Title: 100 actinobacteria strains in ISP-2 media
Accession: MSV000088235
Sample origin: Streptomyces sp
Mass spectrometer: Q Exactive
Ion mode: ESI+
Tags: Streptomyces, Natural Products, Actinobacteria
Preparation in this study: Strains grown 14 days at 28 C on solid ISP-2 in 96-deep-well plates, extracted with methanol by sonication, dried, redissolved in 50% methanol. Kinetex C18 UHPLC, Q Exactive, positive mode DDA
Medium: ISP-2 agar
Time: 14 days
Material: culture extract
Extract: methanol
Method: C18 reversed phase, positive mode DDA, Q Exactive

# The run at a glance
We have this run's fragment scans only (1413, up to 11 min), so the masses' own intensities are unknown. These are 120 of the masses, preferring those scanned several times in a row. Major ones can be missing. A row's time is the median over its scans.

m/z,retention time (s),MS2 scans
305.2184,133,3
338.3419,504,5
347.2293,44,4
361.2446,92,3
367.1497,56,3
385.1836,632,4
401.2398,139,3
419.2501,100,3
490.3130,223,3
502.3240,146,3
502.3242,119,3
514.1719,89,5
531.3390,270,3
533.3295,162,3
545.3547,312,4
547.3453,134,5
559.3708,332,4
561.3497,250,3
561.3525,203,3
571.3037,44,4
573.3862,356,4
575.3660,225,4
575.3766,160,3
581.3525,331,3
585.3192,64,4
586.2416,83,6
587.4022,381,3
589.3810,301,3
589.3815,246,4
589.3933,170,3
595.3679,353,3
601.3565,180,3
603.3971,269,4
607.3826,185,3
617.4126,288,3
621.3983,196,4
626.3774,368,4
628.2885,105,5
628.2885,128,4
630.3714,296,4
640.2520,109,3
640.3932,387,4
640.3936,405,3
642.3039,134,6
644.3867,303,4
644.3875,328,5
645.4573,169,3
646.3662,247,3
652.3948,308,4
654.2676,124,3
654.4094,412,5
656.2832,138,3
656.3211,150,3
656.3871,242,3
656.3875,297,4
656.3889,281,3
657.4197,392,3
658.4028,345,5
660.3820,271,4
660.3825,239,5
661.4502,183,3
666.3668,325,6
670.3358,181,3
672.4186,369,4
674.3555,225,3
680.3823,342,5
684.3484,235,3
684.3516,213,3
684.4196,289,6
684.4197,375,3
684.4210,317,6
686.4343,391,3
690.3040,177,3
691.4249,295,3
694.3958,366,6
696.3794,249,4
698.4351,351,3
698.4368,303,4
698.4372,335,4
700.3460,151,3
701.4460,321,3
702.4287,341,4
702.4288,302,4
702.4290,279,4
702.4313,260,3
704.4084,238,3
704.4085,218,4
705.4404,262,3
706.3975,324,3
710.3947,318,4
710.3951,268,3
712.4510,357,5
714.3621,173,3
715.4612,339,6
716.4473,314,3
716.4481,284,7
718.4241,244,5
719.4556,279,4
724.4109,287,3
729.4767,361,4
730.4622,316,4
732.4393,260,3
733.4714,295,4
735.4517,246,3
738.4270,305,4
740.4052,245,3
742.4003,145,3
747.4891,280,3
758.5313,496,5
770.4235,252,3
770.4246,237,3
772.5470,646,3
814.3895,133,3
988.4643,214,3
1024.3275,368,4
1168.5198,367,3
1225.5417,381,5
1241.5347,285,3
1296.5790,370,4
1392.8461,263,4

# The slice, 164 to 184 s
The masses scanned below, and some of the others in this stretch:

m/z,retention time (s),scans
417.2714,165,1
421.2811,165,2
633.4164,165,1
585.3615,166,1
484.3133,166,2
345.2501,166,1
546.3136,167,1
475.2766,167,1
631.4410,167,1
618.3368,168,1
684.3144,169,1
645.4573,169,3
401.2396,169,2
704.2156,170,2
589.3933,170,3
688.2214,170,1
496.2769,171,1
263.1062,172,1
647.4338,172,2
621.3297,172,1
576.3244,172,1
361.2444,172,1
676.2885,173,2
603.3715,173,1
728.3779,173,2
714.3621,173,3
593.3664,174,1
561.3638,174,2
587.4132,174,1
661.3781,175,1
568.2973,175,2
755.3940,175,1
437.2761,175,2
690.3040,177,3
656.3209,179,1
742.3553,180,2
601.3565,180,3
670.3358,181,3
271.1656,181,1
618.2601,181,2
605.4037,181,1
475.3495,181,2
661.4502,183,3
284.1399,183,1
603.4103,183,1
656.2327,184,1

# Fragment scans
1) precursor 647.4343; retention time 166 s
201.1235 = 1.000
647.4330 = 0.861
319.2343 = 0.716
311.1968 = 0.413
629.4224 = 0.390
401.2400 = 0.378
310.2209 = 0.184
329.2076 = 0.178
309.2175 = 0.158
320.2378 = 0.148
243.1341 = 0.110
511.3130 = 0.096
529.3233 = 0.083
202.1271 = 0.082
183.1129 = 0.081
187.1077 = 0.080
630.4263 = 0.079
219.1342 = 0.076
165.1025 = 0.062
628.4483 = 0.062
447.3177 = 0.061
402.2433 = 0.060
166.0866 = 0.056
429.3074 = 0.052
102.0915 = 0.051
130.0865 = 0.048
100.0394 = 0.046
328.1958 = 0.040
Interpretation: Losses from the precursor: H2O to 629.4224. Formula candidates: C30H59N6O9+, score 0.87. If right, neutral C30H58N6O9, [M+H]+. If C30H59N6O9+: fragments: 629.4224 C30H57N6O8+, 529.3233 C25H45N4O8+, 447.3177 C21H43N4O6+, 429.3074 C21H41N4O5+, 401.2400 C18H33N4O6+, 328.1958 C13H30NO8+, 319.2343 C14H31N4O4+, 309.2175 C17H29N2O3+, 187.1077 C8H15N2O3+, 183.1129 C9H15N2O2+, 166.0866 C9H12NO2+, 165.1025 C9H13N2O+, 130.0865 C6H12NO2+, 102.0915 C5H12NO+, 100.0394 C4H6NO2+.

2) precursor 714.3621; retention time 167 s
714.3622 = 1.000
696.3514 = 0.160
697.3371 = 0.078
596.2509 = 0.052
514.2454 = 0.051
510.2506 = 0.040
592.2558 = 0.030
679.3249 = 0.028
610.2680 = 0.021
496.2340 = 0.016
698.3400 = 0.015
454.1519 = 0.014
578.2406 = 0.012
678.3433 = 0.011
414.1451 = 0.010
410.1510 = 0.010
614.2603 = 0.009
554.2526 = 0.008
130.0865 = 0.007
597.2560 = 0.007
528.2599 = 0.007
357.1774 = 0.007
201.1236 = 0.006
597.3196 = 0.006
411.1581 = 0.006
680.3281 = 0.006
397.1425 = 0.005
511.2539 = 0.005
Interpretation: Best ion formula, uncertain: C33H53N7NaO7S+. Confidence 0.51.
Assigned peaks:
- 714.3622 C33H53N7NaO7S+ (precursor)
- 697.3371 C33H50N6NaO7S+ (loss of NH3)
- 696.3514 C33H51N7NaO6S+ (loss of H2O)
- 614.2603 C28H41N5NaO7S+
- 610.2680 C29H41N5NaO6S+
- 596.2509 C28H39N5NaO6S+
- 592.2558 C26H38N7O7S+
- 578.2406 C25H36N7O7S+
- 130.0865 C6H12NO2+

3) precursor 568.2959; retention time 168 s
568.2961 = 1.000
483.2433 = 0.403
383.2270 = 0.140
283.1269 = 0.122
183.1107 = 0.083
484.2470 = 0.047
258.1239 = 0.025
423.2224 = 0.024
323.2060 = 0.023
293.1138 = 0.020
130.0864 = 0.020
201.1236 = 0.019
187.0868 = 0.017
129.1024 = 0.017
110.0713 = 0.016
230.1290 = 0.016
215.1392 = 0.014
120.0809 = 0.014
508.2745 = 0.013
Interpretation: Ion C24H43N5NaO9+, likely [M+Na]+ of C24H43N5O9; structure open. Confidence 0.88. Class: Fatty Acyls. Another ion of the same compound would help confirm this.
Assigned peaks:
- 568.2961 C24H43N5NaO9+ (precursor)
- 283.1269 C11H20N2NaO5+
- 258.1239 C14H16N3O2+
- 187.0868 C11H11N2O+
- 183.1107 C7H16N2NaO2+
- 130.0864 C6H12NO2+
- 129.1024 C6H13N2O+

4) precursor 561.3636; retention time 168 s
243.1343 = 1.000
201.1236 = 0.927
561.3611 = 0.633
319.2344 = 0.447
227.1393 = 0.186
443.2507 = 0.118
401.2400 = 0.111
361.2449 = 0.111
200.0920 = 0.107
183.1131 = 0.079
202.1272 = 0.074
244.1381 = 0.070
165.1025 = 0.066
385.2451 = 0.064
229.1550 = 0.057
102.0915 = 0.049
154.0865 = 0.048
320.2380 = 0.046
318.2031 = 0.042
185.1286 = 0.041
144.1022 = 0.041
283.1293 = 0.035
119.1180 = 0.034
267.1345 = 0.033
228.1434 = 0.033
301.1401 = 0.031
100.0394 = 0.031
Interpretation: Level 3: C25H48N6O8 | [M+H]+ | deferoxamine or isomer | CC(=O)N(O)CCCCCNC(=O)CCC(=O)N(O)CCCCCNC(=O)CCC(=O)N(O)CCCCCN. (Carboxylic acids and derivatives).
Assigned peaks:
- 561.3611 C25H49N6O8+ (precursor)
- 443.2507 C20H35N4O7+
- 401.2400 C18H33N4O6+
- 361.2449 C16H33N4O5+
- 319.2344 C14H31N4O4+
- 183.1131 C9H15N2O2+
- 165.1025 C9H13N2O+
- 154.0865 C8H12NO2+
- 144.1022 C7H14NO2+
- 119.1180 C5H15N2O+
- 102.0915 C5H12NO+
- 100.0394 C4H6NO2+

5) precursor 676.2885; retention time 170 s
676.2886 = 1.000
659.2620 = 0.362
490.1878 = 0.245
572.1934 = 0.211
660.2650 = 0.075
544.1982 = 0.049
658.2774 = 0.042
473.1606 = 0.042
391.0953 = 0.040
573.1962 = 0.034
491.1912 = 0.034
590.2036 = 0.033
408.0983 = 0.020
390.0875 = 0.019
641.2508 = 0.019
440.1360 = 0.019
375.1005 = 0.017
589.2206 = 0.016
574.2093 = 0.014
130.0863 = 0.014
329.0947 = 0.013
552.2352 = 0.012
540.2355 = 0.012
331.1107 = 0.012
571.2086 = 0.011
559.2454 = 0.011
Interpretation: Losses from the precursor: NH3 to 659.2620, H2O to 658.2774.

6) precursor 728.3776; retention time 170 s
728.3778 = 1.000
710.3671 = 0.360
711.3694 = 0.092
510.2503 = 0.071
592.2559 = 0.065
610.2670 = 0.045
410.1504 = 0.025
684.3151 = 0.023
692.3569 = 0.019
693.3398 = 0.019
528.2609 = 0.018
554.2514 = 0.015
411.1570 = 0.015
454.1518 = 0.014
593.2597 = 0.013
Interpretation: Formula C37H48F3N7O5 ([M+H]+), rings plus double bonds: 16. No structure assigned.
Assigned peaks:
- 728.3778 C37H49F3N7O5+ (precursor)
- 710.3671 C37H47F3N7O4+ (loss of H2O)
- 693.3398 C37H44F3N6O4+ (loss of H2O + NH3)
- 692.3569 C37H45F3N7O3+ (loss of 2 H2O)
- 684.3151 C34H41F3N7O5+ (loss of C3H8)
- 592.2559 C34H35F3N2O4+•
- 454.1518 C22H21FN5O5+

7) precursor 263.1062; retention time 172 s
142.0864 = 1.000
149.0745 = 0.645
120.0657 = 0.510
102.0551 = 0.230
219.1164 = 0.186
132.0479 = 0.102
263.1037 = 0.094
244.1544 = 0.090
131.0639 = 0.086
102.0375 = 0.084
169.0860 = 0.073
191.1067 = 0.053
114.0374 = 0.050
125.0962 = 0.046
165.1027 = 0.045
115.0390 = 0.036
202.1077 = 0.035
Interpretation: Ion formula C10H19N2O4S+; adduct and structure open. Confidence 0.93.
Assigned peaks:
- 263.1037 C10H19N2O4S+ (precursor)
- 219.1164 C9H19N2O2S+ (loss of CO2)
- 169.0860 C9H13O3+ (loss of CH6N2OS)
- 165.1027 C9H13N2O+
- 149.0745 C5H13N2OS+
- 142.0864 C7H12NO2+
- 132.0479 C5H10NOS+
- 131.0639 C5H11N2S+
- 125.0962 C8H13O+
- 120.0657 C4H10NO3+
- 114.0374 C5H8NS+
- 102.0551 C4H8NO2+
- 102.0375 C4H8NS+

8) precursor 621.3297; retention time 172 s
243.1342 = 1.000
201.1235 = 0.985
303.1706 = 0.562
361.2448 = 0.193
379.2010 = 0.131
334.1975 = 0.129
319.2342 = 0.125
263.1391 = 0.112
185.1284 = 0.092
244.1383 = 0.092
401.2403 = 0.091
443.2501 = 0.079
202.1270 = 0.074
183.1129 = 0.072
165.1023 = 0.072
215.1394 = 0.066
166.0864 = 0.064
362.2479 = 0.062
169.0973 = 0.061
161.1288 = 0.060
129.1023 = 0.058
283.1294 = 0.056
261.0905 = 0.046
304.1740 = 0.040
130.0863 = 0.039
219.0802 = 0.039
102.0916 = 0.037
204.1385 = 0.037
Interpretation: Fragments with one fitting formula: 169.0973 C8H13N2O2+, 129.1023 C6H13N2O+.

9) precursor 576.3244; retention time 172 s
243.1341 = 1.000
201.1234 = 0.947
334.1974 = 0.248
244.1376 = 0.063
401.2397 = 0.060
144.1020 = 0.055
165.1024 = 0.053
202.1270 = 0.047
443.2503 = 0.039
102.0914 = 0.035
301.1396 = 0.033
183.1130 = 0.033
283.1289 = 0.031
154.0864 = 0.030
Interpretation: MFO-1, C25H45N5O10, [M+H]+, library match (level 2). SMILES CC(=O)N(O)CCCCCN=C(O)CCC(=O)N(O)CCCCCN=C(O)CCC(=O)N(O)CCCCC(=O)O. Class: Lipids and lipid-like molecules > Fatty Acyls.
Assigned peaks:
- 443.2503 C20H35N4O7+
- 334.1974 C14H28N3O6+ (*N(O)CCCCCN=C(O)CCC(=O)N(O)CCCCC(=O)O)
- 301.1396 C13H21N2O6+
- 283.1289 C13H19N2O5+
- 243.1341 C11H19N2O4+ (*C(=O)CCC(O)=NCCCCCN(O)C(C)=O)
- 183.1130 C9H15N2O2+
- 165.1024 C9H13N2O+
- 154.0864 C8H12NO2+
- 144.1020 C7H14NO2+ (*CCCCCN(O)C(C)=O)
- 102.0914 C5H12NO+

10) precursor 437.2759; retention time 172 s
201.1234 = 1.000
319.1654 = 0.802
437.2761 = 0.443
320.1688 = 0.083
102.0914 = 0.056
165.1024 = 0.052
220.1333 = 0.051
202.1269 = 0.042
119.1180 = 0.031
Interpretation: Likely legonoxamine D, NCCCCCN(O)C(=O)CCC(=O)NCCCCCN(O)C(=O)Cc1ccccc1 (C22H36N4O5, [M+H]+). Confidence 0.86. Class: Benzene and substituted derivatives.
Assigned peaks:
- 437.2761 C22H37N4O5+ (precursor)
- 319.1654 C17H23N2O4+ (*C(=O)CCC(=O)NCCCCCN(O)C(=O)Cc1ccccc1)
- 220.1333 C13H18NO2+ (*CCCCCN(O)C(=O)Cc1ccccc1)
- 165.1024 C9H13N2O+
- 102.0914 C5H12NO+
Possible structures for C22H36N4O5 [M+H]+ (probability):
- legonoxamine D, NCCCCCN(O)C(=O)CCC(=O)NCCCCCN(O)C(=O)Cc1ccccc1 0.86
- not listed 0.14

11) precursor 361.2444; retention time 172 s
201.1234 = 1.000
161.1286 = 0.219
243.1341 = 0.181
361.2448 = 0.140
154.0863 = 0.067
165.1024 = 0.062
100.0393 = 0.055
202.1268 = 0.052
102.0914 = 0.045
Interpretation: Ion formula C16H33N4O5+; adduct and structure open. Confidence 0.97. Class: Fatty Acyls. Possibly formed in the source.
Assigned peaks:
- 361.2448 C16H33N4O5+ (precursor)
- 243.1341 C11H19N2O4+
- 165.1024 C9H13N2O+
- 161.1286 C7H17N2O2+
- 154.0863 C8H12NO2+
- 102.0914 C5H12NO+
- 100.0393 C4H6NO2+

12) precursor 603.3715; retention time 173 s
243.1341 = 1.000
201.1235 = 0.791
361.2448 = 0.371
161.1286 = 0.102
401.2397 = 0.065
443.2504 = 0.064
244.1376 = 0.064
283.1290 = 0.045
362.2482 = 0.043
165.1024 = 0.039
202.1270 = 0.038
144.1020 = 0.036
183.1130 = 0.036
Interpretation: Likely CC(=O)NCCCCCN(O)C(=O)CCC(=O)NCCCCCN(O)C(=O)CCC(=O)NCCCCCN(O)C(C)=O or a close isomer (C27H50N6O9, [M+H]+). Confidence 0.73. Class: Fatty Acyls.
Assigned peaks:
- 443.2504 C20H35N4O7+
- 401.2397 C18H33N4O6+
- 361.2448 C16H33N4O5+
- 161.1286 C7H17N2O2+
Possible structures for C27H50N6O9 [M+H]+ (probability):
- CC(=O)NCCCCCN(O)C(=O)CCC(=O)NCCCCCN(O)C(=O)CCC(=O)NCCCCCN(O)C(C)=O 0.19
- not listed 0.81

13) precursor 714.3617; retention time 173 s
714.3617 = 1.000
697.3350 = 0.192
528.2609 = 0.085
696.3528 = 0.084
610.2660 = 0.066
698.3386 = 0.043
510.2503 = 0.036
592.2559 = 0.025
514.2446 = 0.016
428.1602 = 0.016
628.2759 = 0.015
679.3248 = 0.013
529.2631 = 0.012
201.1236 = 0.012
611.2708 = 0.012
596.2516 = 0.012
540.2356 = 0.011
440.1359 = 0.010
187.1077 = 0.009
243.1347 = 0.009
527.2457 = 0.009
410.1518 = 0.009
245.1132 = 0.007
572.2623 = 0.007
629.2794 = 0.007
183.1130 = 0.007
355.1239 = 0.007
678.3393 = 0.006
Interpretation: Losses from the precursor: NH3 to 697.3350, H2O to 696.3528. Formula candidates: C37H52N3O11+, score 0.18.

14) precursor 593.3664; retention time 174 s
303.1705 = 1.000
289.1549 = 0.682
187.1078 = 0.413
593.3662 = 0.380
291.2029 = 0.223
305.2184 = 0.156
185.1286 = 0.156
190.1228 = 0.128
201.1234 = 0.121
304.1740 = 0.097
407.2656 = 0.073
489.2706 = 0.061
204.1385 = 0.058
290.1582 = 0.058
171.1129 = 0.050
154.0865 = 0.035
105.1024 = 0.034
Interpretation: Fragments with one fitting formula: 171.1129 C8H15N2O2+. Formula candidates: C29H49N6O7+, score 0.10.

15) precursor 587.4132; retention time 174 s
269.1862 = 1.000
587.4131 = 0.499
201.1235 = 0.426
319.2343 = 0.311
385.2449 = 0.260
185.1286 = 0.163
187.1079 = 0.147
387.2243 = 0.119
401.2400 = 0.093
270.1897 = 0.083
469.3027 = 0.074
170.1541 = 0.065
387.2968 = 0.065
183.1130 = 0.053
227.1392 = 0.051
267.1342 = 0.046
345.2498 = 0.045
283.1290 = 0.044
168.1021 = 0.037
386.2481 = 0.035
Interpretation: Ion C28H55N6O7+, likely [M+H]+ of C28H54N6O7; structure open. Confidence 0.82. Class: Fatty Acyls.
Assigned peaks:
- 587.4131 C28H55N6O7+ (precursor)
- 469.3027 C23H41N4O6+
- 401.2400 C18H33N4O6+
- 387.2968 C19H39N4O4+
- 387.2243 C17H31N4O6+
- 385.2449 C18H33N4O5+
- 345.2498 C16H33N4O4+
- 319.2343 C14H31N4O4+
- 269.1862 C14H25N2O3+
- 227.1392 C11H19N2O3+
- 187.1079 C8H15N2O3+
- 185.1286 C9H17N2O2+
- 183.1130 C9H15N2O2+
- 170.1541 C10H20NO+

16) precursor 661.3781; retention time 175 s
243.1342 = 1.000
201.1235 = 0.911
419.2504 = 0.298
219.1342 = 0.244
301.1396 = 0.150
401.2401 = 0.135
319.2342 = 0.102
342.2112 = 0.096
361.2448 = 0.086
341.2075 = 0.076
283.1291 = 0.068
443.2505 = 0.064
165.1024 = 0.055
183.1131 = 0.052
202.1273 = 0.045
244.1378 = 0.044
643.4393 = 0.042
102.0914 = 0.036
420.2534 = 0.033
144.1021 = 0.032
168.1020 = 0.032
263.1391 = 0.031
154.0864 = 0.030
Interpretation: Tentatively N-Succinyldesferrioxamine B, CC(=O)N(O)CCCCCNC(=O)CCC(=O)N(O)CCCCCNC(=O)CCC(=O)N(O)CCCCCNC(=O)CCC(=O)O (C29H52N6O11, [M+H]+). Confidence 0.52. Class: Fatty Acyls.
Assigned peaks:
- 419.2504 C18H35N4O7+
- 361.2448 C16H33N4O5+
- 342.2112 C14H32NO8+
- 319.2342 C14H31N4O4+
- 183.1131 C9H15N2O2+
- 165.1024 C9H13N2O+
Possible structures for C29H52N6O11 [M+H]+ (probability):
- N-Succinyldesferrioxamine B, CC(=O)N(O)CCCCCNC(=O)CCC(=O)N(O)CCCCCNC(=O)CCC(=O)N(O)CCCCCNC(=O)CCC(=O)O 0.52
- not listed 0.48

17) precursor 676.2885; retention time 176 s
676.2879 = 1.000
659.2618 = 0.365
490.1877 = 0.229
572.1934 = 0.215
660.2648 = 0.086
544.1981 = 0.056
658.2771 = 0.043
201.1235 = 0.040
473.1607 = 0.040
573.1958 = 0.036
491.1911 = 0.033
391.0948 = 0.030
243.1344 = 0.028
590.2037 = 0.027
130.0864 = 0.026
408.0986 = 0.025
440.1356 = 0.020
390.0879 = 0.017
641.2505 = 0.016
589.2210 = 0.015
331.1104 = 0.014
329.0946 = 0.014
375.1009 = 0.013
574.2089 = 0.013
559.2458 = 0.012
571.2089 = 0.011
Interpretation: Losses from the precursor: NH3 to 659.2618, H2O to 658.2771. Fragments with one fitting formula: 130.0864 C6H12NO2+. Formula candidates: C34H44F2N3O7S+, score 0.12.

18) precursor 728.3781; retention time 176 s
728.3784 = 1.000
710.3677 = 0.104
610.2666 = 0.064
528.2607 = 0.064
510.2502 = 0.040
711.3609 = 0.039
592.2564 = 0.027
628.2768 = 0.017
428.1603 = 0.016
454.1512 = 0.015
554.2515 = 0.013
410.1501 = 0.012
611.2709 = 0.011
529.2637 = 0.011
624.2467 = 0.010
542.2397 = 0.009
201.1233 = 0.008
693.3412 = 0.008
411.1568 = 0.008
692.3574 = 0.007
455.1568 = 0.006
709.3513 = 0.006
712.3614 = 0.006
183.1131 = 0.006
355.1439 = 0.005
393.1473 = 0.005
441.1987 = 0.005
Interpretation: Losses from the precursor: H2O to 710.3677. Formula candidates: C43H53F2N3O3P+, score 0.49.

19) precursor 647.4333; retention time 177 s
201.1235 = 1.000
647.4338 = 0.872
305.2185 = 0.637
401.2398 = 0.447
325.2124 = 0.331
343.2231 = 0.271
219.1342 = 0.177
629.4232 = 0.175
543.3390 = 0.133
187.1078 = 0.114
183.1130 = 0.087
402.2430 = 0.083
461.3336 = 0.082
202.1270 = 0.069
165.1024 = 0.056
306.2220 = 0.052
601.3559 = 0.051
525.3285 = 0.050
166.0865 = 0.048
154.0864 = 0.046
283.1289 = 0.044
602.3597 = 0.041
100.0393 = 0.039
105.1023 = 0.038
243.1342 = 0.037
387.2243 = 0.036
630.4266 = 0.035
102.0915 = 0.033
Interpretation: Losses from the precursor: H2O to 629.4232. Fragments with one fitting formula: 165.1024 C9H13N2O+. Formula candidates: C30H59N6O9+, score 0.26.

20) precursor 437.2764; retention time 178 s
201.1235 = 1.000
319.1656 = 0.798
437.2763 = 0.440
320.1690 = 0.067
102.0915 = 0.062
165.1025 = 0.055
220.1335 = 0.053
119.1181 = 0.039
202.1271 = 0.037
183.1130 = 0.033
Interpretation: Likely legonoxamine D, NCCCCCN(O)C(=O)CCC(=O)NCCCCCN(O)C(=O)Cc1ccccc1 (C22H36N4O5, [M+H]+). Confidence 0.86. Class: Benzene and substituted derivatives.
Assigned peaks:
- 437.2763 C22H37N4O5+ (precursor)
- 319.1656 C17H23N2O4+ (*C(=O)CCC(=O)NCCCCCN(O)C(=O)Cc1ccccc1)
- 220.1335 C13H18NO2+ (*CCCCCN(O)C(=O)Cc1ccccc1)
- 165.1025 C9H13N2O+
- 102.0915 C5H12NO+
Possible structures for C22H36N4O5 [M+H]+ (probability):
- legonoxamine D, NCCCCCN(O)C(=O)CCC(=O)NCCCCCN(O)C(=O)Cc1ccccc1 0.86
- not listed 0.14

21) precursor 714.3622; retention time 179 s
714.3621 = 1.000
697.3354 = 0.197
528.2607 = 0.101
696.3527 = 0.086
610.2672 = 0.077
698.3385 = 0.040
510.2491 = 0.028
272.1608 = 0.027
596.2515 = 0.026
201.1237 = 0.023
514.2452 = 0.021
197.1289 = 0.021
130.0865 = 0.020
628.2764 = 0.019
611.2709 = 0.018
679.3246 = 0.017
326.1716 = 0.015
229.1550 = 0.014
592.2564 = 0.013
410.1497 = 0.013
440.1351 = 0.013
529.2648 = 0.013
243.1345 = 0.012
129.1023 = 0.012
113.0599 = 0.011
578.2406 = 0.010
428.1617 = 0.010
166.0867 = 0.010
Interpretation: Losses from the precursor: NH3 to 697.3354, H2O to 696.3527. Fragments with one fitting formula: 130.0865 C6H12NO2+, 129.1023 C6H13N2O+, 113.0599 C6H9O2+. Formula candidates: C37H52N3O11+, score 0.23; C38H48N7O7+, score 0.13.

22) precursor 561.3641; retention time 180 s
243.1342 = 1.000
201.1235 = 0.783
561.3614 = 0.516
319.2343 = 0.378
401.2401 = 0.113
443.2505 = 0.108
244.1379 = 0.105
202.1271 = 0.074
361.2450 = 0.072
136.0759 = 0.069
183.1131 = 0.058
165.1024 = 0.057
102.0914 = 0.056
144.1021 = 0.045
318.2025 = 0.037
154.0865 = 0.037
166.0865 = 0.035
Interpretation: C25H48N6O8, seen as [M+H]+. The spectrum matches deferoxamine, CC(=O)N(O)CCCCCNC(=O)CCC(=O)N(O)CCCCCNC(=O)CCC(=O)N(O)CCCCCN (MSI level 2). Class: Organic acids and derivatives / Carboxylic acids and derivatives.
Assigned peaks:
- 561.3614 C25H49N6O8+ (precursor)
- 443.2505 C20H35N4O7+
- 401.2401 C18H33N4O6+
- 361.2450 C16H33N4O5+
- 319.2343 C14H31N4O4+ (*N(O)CCCCCNC(=O)CCC(=O)N(O)CCCCCN)
- 183.1131 C9H15N2O2+
- 166.0865 C9H12NO2+
- 165.1024 C9H13N2O+
- 154.0865 C8H12NO2+
- 144.1021 C7H14NO2+ (*CCCCCN(O)C(C)=O)
- 102.0914 C5H12NO+

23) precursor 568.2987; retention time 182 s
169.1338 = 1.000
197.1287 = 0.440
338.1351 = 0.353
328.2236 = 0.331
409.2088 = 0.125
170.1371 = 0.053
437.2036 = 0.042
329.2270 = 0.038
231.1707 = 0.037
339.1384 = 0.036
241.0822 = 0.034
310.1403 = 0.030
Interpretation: Ion C26H42N5O9+, likely [M+H]+ of C26H41N5O9; structure open. Confidence 0.98. Class: Polypeptides.
Assigned peaks:
- 437.2036 C20H29N4O7+
- 409.2088 C19H29N4O6+
- 338.1351 C15H20N3O6+
- 328.2236 C16H30N3O4+
- 197.1287 C10H17N2O2+
- 169.1338 C9H17N2O+
Possible structures for C26H41N5O9 [M+H]+ (probability):
- CC(C)CC(NC(=O)C(NC(=O)C1CCCN1C(=O)C(CCC(=O)O)NC(=O)C1CCC(=O)N1)C(C)C)C(=O)O (in silico) 0.08
- CCC(C)C(NC(=O)C(NC(=O)C1CCCN1C(=O)C(CCC(=O)O)NC(=O)C1CCC(=O)N1)C(C)C)C(=O)O (in silico) 0.03
- not listed 0.89

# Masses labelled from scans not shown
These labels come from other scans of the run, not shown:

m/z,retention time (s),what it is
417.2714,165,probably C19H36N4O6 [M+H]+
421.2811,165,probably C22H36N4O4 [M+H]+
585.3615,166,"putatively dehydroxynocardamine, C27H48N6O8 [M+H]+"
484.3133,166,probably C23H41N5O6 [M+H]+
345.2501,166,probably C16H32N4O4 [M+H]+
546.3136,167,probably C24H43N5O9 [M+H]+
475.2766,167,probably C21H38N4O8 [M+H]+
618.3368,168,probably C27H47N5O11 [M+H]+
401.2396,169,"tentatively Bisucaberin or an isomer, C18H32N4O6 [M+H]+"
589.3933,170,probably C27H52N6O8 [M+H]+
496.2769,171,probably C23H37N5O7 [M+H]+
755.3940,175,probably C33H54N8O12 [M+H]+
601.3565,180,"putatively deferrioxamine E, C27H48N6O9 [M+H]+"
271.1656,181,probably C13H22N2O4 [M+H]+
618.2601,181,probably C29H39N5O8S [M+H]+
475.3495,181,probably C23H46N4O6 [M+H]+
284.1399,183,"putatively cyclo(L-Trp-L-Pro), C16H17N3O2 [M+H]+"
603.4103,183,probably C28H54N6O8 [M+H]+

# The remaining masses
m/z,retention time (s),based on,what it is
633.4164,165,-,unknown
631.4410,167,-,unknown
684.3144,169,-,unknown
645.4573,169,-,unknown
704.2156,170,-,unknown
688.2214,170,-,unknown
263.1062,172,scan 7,C10H19N2O4S+
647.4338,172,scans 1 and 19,unknown
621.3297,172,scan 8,unknown
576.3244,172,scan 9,"putatively MFO-1, C25H45N5O10 [M+H]+"
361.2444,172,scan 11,C16H33N4O5+
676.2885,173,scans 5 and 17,unknown
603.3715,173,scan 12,"likely CC(=O)NCCCCCN(O)C(=O)CCC(=O)NCCCCCN(O)C(=O)CCC(=O)NCCCCCN(O)C(C)=O or an isomer, C27H50N6O9 [M+H]+"
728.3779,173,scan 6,probably C37H48F3N7O5 [M+H]+
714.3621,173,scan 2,tentatively C33H53N7NaO7S+
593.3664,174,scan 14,unknown
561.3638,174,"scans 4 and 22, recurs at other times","putatively deferoxamine, C25H48N6O8 [M+H]+ (perhaps background, or a peak's tail)"
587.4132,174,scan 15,probably C28H54N6O7 [M+H]+
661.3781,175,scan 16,"tentatively N-Succinyldesferrioxamine B, C29H52N6O11 [M+H]+"
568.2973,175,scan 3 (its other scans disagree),probably C24H43N5O9 [M+Na]+
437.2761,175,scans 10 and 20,"likely legonoxamine D, C22H36N4O5 [M+H]+"
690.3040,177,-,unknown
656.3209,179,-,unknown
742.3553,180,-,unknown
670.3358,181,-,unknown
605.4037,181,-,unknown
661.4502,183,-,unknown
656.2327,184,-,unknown